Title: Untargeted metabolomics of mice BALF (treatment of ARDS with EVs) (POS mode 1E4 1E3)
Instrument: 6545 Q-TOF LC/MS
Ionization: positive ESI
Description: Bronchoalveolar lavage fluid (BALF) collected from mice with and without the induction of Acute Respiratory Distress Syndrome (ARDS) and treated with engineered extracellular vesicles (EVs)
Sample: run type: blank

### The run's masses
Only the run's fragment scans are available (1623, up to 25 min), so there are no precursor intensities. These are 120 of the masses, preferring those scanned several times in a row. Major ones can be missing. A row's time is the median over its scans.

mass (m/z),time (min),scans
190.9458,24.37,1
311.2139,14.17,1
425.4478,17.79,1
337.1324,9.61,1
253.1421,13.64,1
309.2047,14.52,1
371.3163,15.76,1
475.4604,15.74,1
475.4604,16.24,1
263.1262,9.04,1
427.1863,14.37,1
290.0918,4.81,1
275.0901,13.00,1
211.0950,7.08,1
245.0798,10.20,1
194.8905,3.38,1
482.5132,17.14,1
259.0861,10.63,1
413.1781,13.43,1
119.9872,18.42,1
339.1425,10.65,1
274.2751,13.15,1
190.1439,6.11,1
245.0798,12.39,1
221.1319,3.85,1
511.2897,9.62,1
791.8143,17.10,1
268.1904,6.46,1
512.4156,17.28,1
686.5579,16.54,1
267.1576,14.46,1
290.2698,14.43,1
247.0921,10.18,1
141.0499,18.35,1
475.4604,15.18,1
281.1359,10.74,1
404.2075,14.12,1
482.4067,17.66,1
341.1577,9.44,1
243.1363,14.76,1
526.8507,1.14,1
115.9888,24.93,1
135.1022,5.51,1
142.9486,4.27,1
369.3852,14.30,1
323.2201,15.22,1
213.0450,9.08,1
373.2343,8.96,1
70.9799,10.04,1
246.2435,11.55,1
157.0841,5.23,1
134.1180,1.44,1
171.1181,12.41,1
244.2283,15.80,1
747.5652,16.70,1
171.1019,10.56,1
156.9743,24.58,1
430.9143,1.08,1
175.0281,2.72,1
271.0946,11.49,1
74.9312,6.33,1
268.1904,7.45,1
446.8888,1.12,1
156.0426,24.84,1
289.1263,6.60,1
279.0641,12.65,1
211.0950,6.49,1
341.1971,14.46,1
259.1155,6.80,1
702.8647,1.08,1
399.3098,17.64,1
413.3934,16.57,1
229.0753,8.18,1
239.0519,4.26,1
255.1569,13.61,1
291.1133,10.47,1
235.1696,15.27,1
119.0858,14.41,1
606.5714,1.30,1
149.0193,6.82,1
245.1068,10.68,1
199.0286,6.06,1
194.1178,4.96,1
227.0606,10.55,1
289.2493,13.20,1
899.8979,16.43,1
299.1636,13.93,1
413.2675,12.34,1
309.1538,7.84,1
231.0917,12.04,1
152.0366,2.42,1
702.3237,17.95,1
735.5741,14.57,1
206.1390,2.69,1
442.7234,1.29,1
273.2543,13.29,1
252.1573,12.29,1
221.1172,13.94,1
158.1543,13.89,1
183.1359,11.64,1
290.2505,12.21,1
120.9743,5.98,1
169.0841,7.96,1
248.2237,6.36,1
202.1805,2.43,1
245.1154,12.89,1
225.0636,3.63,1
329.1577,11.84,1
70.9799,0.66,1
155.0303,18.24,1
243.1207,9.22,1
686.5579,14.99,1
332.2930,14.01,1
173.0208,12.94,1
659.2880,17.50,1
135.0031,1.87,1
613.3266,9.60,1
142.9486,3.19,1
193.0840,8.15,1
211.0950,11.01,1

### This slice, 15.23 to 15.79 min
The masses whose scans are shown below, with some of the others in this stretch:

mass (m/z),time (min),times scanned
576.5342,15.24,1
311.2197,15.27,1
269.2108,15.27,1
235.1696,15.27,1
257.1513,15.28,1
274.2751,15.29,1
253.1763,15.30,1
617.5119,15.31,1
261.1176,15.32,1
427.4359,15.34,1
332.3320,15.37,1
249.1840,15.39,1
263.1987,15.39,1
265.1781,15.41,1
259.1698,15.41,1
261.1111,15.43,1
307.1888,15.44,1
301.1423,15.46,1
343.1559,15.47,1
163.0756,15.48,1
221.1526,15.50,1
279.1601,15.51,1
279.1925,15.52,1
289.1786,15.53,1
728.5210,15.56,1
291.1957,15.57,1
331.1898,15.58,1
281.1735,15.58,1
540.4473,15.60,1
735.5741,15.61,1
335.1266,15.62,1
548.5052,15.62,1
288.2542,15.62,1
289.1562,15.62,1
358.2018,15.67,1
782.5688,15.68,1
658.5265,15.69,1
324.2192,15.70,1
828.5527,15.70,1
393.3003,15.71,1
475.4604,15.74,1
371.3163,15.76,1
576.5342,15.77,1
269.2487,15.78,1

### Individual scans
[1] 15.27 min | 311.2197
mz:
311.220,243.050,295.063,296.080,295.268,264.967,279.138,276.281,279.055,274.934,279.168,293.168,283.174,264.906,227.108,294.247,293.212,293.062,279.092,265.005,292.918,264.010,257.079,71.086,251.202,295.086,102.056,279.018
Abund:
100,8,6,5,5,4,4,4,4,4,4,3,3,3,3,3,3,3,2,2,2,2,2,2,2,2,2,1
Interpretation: Not annotated.

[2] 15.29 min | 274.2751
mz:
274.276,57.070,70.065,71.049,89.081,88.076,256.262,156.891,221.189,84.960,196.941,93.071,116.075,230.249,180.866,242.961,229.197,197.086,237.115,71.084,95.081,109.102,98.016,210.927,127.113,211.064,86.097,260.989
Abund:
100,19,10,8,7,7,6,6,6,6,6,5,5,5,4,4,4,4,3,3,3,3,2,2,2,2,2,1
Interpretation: The ion is C16H36NO2+.
Ranked candidates: Lauryldiethanolamine, CCCCCCCCCCCCN(CCO)CCO as [M+H]+ (0.21); Palmitic acid, CCCCCCCCCCCCCCCC(=O)O as [M+NH4]+ (0.05); something else (0.74)
Assigned peaks: m/z 274.276 C16H36NO2+ precursor; m/z 256.262 C16H34NO+; m/z 230.249 C14H32NO+; m/z 127.113 C8H15O+; m/z 109.102 C8H13+; m/z 93.071 C7H9+; m/z 88.076 C4H10NO+; m/z 86.097 C5H12N+; m/z 71.084 C5H11+; m/z 71.049 C4H7O+; m/z 70.065 C4H8N+; m/z 57.070 C4H9+

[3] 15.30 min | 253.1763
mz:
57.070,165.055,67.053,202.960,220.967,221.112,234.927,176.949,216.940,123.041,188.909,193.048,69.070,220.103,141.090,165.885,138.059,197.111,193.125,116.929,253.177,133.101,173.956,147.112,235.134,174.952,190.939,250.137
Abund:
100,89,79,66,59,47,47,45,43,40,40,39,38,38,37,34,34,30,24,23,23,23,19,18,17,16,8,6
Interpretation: Precursor loses C4H8 to 197.111.

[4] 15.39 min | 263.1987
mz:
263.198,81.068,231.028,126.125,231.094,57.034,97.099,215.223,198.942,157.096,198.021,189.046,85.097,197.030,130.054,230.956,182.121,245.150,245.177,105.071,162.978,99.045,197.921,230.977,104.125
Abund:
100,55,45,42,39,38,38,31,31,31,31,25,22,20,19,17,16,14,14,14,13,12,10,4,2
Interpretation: No annotation.

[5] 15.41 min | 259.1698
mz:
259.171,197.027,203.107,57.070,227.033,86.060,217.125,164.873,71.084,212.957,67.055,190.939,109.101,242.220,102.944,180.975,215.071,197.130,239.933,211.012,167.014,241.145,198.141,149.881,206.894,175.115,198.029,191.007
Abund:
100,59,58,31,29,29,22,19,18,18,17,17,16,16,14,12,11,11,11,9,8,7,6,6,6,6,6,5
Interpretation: Precursor loses C4H8 to 203.107.

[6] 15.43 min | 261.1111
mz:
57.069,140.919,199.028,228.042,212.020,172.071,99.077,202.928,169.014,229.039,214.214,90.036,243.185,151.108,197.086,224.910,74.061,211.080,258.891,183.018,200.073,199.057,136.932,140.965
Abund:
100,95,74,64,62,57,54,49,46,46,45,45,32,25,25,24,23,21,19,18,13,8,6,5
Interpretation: Unknown.

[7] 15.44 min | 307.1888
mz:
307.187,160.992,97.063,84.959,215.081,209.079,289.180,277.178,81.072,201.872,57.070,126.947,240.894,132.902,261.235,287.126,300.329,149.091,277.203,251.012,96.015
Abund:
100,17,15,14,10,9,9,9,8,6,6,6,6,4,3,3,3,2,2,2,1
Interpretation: Precursor loses CH2O to 277.178.

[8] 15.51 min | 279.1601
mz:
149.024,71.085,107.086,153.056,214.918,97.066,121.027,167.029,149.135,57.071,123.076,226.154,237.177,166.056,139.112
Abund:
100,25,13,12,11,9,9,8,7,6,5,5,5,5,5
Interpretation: Ion C16H23O4+, likely [M+H]+ of C16H22O4; structure open. Likely class: Benzene and substituted derivatives.
Ranked candidates for C16H22O4 [M+H]+: Octyl hydrogen phthalate, CCCCCCCCOC(=O)c1ccccc1C(=O)O (0.09); Diisobutyl phthalate, CC(C)COC(=O)c1ccccc1C(=O)OCC(C)C (0.07); Dibutyl phthalate, CCCCOC(=O)c1ccccc1C(=O)OCCCC (0.06); Butyl isobutyl phthalate, CCCCOC(=O)c1ccccc1C(=O)OCC(C)C (0.04); something else (0.74)
Assigned peaks: m/z 149.024 C8H5O3+; m/z 139.112 C9H15O+; m/z 121.027 C7H5O2+; m/z 107.086 C8H11+; m/z 97.066 C6H9O+; m/z 71.085 C5H11+; m/z 57.071 C4H9+

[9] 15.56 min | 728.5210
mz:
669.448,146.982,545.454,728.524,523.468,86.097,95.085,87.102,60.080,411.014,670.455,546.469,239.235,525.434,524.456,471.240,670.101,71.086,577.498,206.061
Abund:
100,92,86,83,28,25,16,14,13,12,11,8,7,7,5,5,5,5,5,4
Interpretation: Ion C38H76NNaO8P+, likely [M+Na]+ of C38H76NO8P; structure open. Likely class: Glycerophospholipids.
Assigned peaks: m/z 728.524 C38H76NNaO8P+ precursor; m/z 669.448 C35H67NaO8P+; m/z 525.434 C35H57O3+; m/z 239.235 C16H31O+; m/z 146.982 C2H5NaO4P+; m/z 95.085 C7H11+; m/z 86.097 C5H12N+; m/z 71.086 C5H11+; m/z 60.080 C3H10N+

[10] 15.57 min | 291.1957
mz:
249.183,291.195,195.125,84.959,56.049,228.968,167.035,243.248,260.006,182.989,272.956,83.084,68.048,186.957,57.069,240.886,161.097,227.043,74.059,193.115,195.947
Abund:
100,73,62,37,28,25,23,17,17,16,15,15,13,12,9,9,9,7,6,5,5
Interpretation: The ion is C16H28NaO3+. This ion alone may not settle the call. Some main peaks are unassigned, so the spectrum may be mixed.

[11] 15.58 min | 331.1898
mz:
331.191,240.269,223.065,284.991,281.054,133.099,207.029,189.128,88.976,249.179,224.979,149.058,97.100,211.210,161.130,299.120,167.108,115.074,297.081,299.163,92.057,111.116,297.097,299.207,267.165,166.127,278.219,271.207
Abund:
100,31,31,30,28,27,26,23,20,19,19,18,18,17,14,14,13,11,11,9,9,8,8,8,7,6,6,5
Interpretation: Precursor loses CH4O to 299.163.

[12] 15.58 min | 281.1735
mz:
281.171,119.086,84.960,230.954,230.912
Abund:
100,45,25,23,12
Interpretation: Ion formula probably C14H26NaO4+. This scan alone may not settle the call.

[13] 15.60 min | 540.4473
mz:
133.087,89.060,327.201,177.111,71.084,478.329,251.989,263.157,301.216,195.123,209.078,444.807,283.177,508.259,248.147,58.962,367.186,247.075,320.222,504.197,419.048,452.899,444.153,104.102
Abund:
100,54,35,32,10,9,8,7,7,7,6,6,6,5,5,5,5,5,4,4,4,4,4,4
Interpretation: Ion formula probably C28H62NO8+.
Ranked candidates for C28H58O8 [M+NH4]+: CCCCCCCCCCCCCCOCCOCCOCCOCCOCCOCCOCCO (0.48); something else (0.52)
Assigned peaks: m/z 327.201 C14H31O8+; m/z 283.177 C12H27O7+; m/z 248.147 C11H22NO5+; m/z 195.123 C8H19O5+; m/z 71.084 C5H11+

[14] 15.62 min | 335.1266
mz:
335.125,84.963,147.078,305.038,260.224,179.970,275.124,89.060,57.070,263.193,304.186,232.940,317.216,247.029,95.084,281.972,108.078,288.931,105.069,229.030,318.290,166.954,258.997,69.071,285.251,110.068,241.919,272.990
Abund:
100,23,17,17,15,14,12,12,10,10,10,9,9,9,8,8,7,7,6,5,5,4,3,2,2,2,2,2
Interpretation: Ion formula probably C19H20NaO4+. This scan alone may not settle the call.

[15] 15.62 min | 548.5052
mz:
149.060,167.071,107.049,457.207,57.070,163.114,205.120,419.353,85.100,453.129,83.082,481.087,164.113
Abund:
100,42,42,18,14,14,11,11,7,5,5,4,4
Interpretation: Likely Irganox 1076, CCCCCCCCCCCCCCCCCCOC(=O)CCc1cc(C(C)(C)C)c(O)c(C(C)(C)C)c1 or a close isomer (C35H62O3, [M+NH4]+).
Ranked candidates for C35H62O3 [M+NH4]+: Irganox 1076, CCCCCCCCCCCCCCCCCCOC(=O)CCc1cc(C(C)(C)C)c(O)c(C(C)(C)C)c1 (0.35); octadecyl 3-(2,3-ditert-butyl-4-hydroxyphenyl)propanoate, CCCCCCCCCCCCCCCCCCOC(=O)CCc1ccc(O)c(C(C)(C)C)c1C(C)(C)C (0.05); something else (0.60)
Assigned peaks: m/z 419.353 C27H47O3+; m/z 167.071 C9H11O3+; m/z 149.060 C9H9O2+; m/z 107.049 C7H7O+; m/z 85.100 C6H13+; m/z 57.070 C4H9+

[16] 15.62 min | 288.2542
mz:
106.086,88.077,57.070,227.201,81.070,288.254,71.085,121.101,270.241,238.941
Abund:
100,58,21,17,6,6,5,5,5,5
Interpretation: [M+H]+ of Lauryl diethanolamide (C16H33NO3); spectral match. CCCCCCCCCCCC(=O)N(CCO)CCO The spectrum does not place double bonds or branches.
Assigned peaks: m/z 288.254 C16H34NO3+ precursor; m/z 270.241 C16H32NO2+; m/z 227.201 C14H27O2+; m/z 106.086 C4H12NO2+; m/z 88.077 C4H10NO+; m/z 81.070 C6H9+; m/z 71.085 C5H11+; m/z 57.070 C4H9+

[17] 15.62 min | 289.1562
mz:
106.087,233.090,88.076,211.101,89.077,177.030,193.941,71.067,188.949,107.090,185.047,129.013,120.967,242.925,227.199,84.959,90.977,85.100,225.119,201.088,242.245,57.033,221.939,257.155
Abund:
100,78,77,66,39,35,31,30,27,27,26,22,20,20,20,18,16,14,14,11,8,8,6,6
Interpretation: Ion formula probably C12H27NaO4P+. This scan alone may not settle the call. Some main peaks are unassigned, so the spectrum may be mixed.

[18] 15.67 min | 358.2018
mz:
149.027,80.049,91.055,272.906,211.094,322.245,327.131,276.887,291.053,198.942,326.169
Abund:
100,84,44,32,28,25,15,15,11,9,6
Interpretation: Ion formula probably C21H28NO4+.
Assigned peaks: m/z 91.055 C7H7+; m/z 80.049 C5H6N+

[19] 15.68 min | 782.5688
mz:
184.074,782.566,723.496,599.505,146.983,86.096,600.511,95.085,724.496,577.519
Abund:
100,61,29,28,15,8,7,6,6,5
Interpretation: The ion is C42H82NNaO8P+.
Assigned peaks: m/z 782.566 C42H82NNaO8P+ precursor; m/z 724.496 C38H72NNaO8P+; m/z 723.496 C39H73NaO8P+; m/z 95.085 C7H11+; m/z 86.096 C5H12N+

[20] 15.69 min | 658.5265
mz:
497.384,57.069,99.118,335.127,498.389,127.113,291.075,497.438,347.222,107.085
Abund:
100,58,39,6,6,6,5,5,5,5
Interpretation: Ion C37H72NO8+, likely [M+NH4]+ of C37H68O8; structure open.
Ranked candidates for C37H68O8 [M+NH4]+: CCCCC(CC)C(=O)OCC(COC(=O)C(CC)CCCC)(COC(=O)C(CC)CCCC)COC(=O)C(CC)CCCC (0.48); CCCC(CCC)C(=O)OCC(COC(=O)C(CCC)CCC)(COC(=O)C(CCC)CCC)COC(=O)C(CCC)CCC (0.04); something else (0.48)
Assigned peaks: m/z 497.438 C34H57O2+; m/z 497.384 C29H53O6+; m/z 347.222 C21H31O4+; m/z 127.113 C8H15O+; m/z 107.085 C8H11+; m/z 99.118 C7H15+; m/z 57.069 C4H9+

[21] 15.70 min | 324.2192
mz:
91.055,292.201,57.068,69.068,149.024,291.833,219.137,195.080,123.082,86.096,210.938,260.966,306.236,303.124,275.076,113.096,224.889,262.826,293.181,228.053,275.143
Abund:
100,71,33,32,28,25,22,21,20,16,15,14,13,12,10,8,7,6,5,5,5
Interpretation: Ion formula probably C18H30NO4+. This scan alone may not settle the call.

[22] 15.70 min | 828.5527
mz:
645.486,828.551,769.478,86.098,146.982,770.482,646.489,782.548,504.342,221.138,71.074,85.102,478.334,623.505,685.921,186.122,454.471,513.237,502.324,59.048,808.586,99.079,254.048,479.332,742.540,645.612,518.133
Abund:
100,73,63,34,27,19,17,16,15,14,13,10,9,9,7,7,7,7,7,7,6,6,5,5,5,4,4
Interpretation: Ion C46H80NNaO8P+, likely [M+Na]+ of C46H80NO8P; structure open.
Assigned peaks: m/z 828.551 C46H80NNaO8P+ precursor; m/z 782.548 C45H78NNaO6P+; m/z 769.478 C43H71NaO8P+; m/z 513.237 C27H39NaO6P+; m/z 502.324 C24H50NNaO6P+; m/z 146.982 C2H5NaO4P+; m/z 99.079 C6H11O+; m/z 85.102 C6H13+; m/z 59.048 C3H7O+

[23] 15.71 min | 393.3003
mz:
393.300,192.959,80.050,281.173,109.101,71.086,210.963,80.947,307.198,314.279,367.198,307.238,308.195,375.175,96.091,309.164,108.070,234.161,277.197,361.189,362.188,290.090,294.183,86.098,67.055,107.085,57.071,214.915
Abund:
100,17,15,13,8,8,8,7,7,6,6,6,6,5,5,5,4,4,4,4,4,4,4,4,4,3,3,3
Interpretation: No annotation.

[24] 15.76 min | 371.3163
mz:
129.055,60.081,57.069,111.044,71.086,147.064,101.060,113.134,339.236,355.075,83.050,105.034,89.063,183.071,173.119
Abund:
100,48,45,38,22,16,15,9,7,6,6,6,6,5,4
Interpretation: [M+H]+ of C22H42O4, probably Di(2-ethylhexyl) adipate, CCCCC(CC)COC(=O)CCCCC(=O)OCC(CC)CCCC. Likely class: Fatty Acyls.
Ranked candidates for C22H42O4 [M+H]+: Di(2-ethylhexyl) adipate, CCCCC(CC)COC(=O)CCCCC(=O)OCC(CC)CCCC (0.83); something else (0.17)
Assigned peaks: m/z 147.064 C6H11O4+; m/z 129.055 C6H9O3+; m/z 113.134 C8H17+ (*CC(CC)CCCC); m/z 111.044 C6H7O2+; m/z 105.034 C7H5O+; m/z 101.060 C5H9O2+; m/z 83.050 C5H7O+; m/z 71.086 C5H11+; m/z 57.069 C4H9+ (*CCCC)

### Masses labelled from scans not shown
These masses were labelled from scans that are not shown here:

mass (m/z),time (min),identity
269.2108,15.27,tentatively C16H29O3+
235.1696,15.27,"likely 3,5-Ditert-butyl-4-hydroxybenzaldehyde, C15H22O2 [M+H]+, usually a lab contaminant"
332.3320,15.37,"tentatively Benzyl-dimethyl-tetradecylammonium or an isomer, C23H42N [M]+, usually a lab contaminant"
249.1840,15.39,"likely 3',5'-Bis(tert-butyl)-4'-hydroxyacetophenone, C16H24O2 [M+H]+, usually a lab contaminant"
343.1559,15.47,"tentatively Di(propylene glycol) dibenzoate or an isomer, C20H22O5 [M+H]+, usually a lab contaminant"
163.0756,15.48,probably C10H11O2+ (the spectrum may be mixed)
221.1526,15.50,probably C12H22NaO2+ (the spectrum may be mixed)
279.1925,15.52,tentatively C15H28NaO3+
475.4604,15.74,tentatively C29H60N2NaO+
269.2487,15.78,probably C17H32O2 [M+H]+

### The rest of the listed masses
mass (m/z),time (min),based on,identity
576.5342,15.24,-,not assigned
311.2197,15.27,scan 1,not assigned
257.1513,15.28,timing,"probably [M+Na]+ of the molecule that gives 235.1696 (likely 3,5-Ditert-butyl-4-hydroxybenzaldehyde), usually a lab contaminant"
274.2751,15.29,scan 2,C16H36NO2+
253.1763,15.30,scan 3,not assigned
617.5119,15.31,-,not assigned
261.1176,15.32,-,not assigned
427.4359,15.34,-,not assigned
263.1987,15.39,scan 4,not assigned
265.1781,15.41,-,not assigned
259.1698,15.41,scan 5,not assigned
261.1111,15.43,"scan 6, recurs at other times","not assigned (perhaps background, or a peak's tail)"
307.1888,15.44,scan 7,not assigned
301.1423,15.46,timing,probably [M+Na]+ of the molecule that gives 279.1601 (C16H22O4)
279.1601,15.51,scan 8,probably C16H22O4 [M+H]+
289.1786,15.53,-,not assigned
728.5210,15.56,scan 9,probably C38H76NO8P [M+Na]+
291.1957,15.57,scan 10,probably C16H28NaO3+ (the spectrum may be mixed)
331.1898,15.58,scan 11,not assigned
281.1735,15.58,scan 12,tentatively C14H26NaO4+
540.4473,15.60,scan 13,tentatively C28H62NO8+
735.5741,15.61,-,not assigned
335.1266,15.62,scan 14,tentatively C19H20NaO4+
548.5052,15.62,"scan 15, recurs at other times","likely Irganox 1076 or an isomer, C35H62O3 [M+NH4]+, usually a lab contaminant (perhaps background, or a peak's tail)"
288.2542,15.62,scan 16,"putatively Lauryl diethanolamide or an isomer, C16H33NO3 [M+H]+, usually a lab contaminant"
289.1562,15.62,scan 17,tentatively C12H27NaO4P+ (the spectrum may be mixed)
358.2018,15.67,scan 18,tentatively C21H28NO4+
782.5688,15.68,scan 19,C42H82NNaO8P+
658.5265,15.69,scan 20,probably C37H68O8 [M+NH4]+
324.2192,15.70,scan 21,tentatively C18H30NO4+
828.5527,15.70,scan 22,probably C46H80NO8P [M+Na]+
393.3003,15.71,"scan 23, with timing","probably [M+Na]+ of the molecule that gives 371.3163 (likely Di(2-ethylhexyl) adipate), usually a lab contaminant"
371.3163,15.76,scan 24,"likely Di(2-ethylhexyl) adipate, C22H42O4 [M+H]+, usually a lab contaminant"
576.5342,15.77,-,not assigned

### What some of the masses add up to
- At 15.27 min, 2 masses probably come from one molecule, likely 3,5-Ditert-butyl-4-hydroxybenzaldehyde (C15H22O2), usually a lab contaminant: 235.1696 [M+H]+ and 257.1513 [M+Na]+.
- At 15.51 min, 2 masses probably come from one molecule, C16H22O4: 279.1601 [M+H]+ and 301.1423 [M+Na]+.
- At 15.76 min, 2 masses probably come from one molecule, likely Di(2-ethylhexyl) adipate (C22H42O4), usually a lab contaminant: 371.3163 [M+H]+ and 393.3003 [M+Na]+.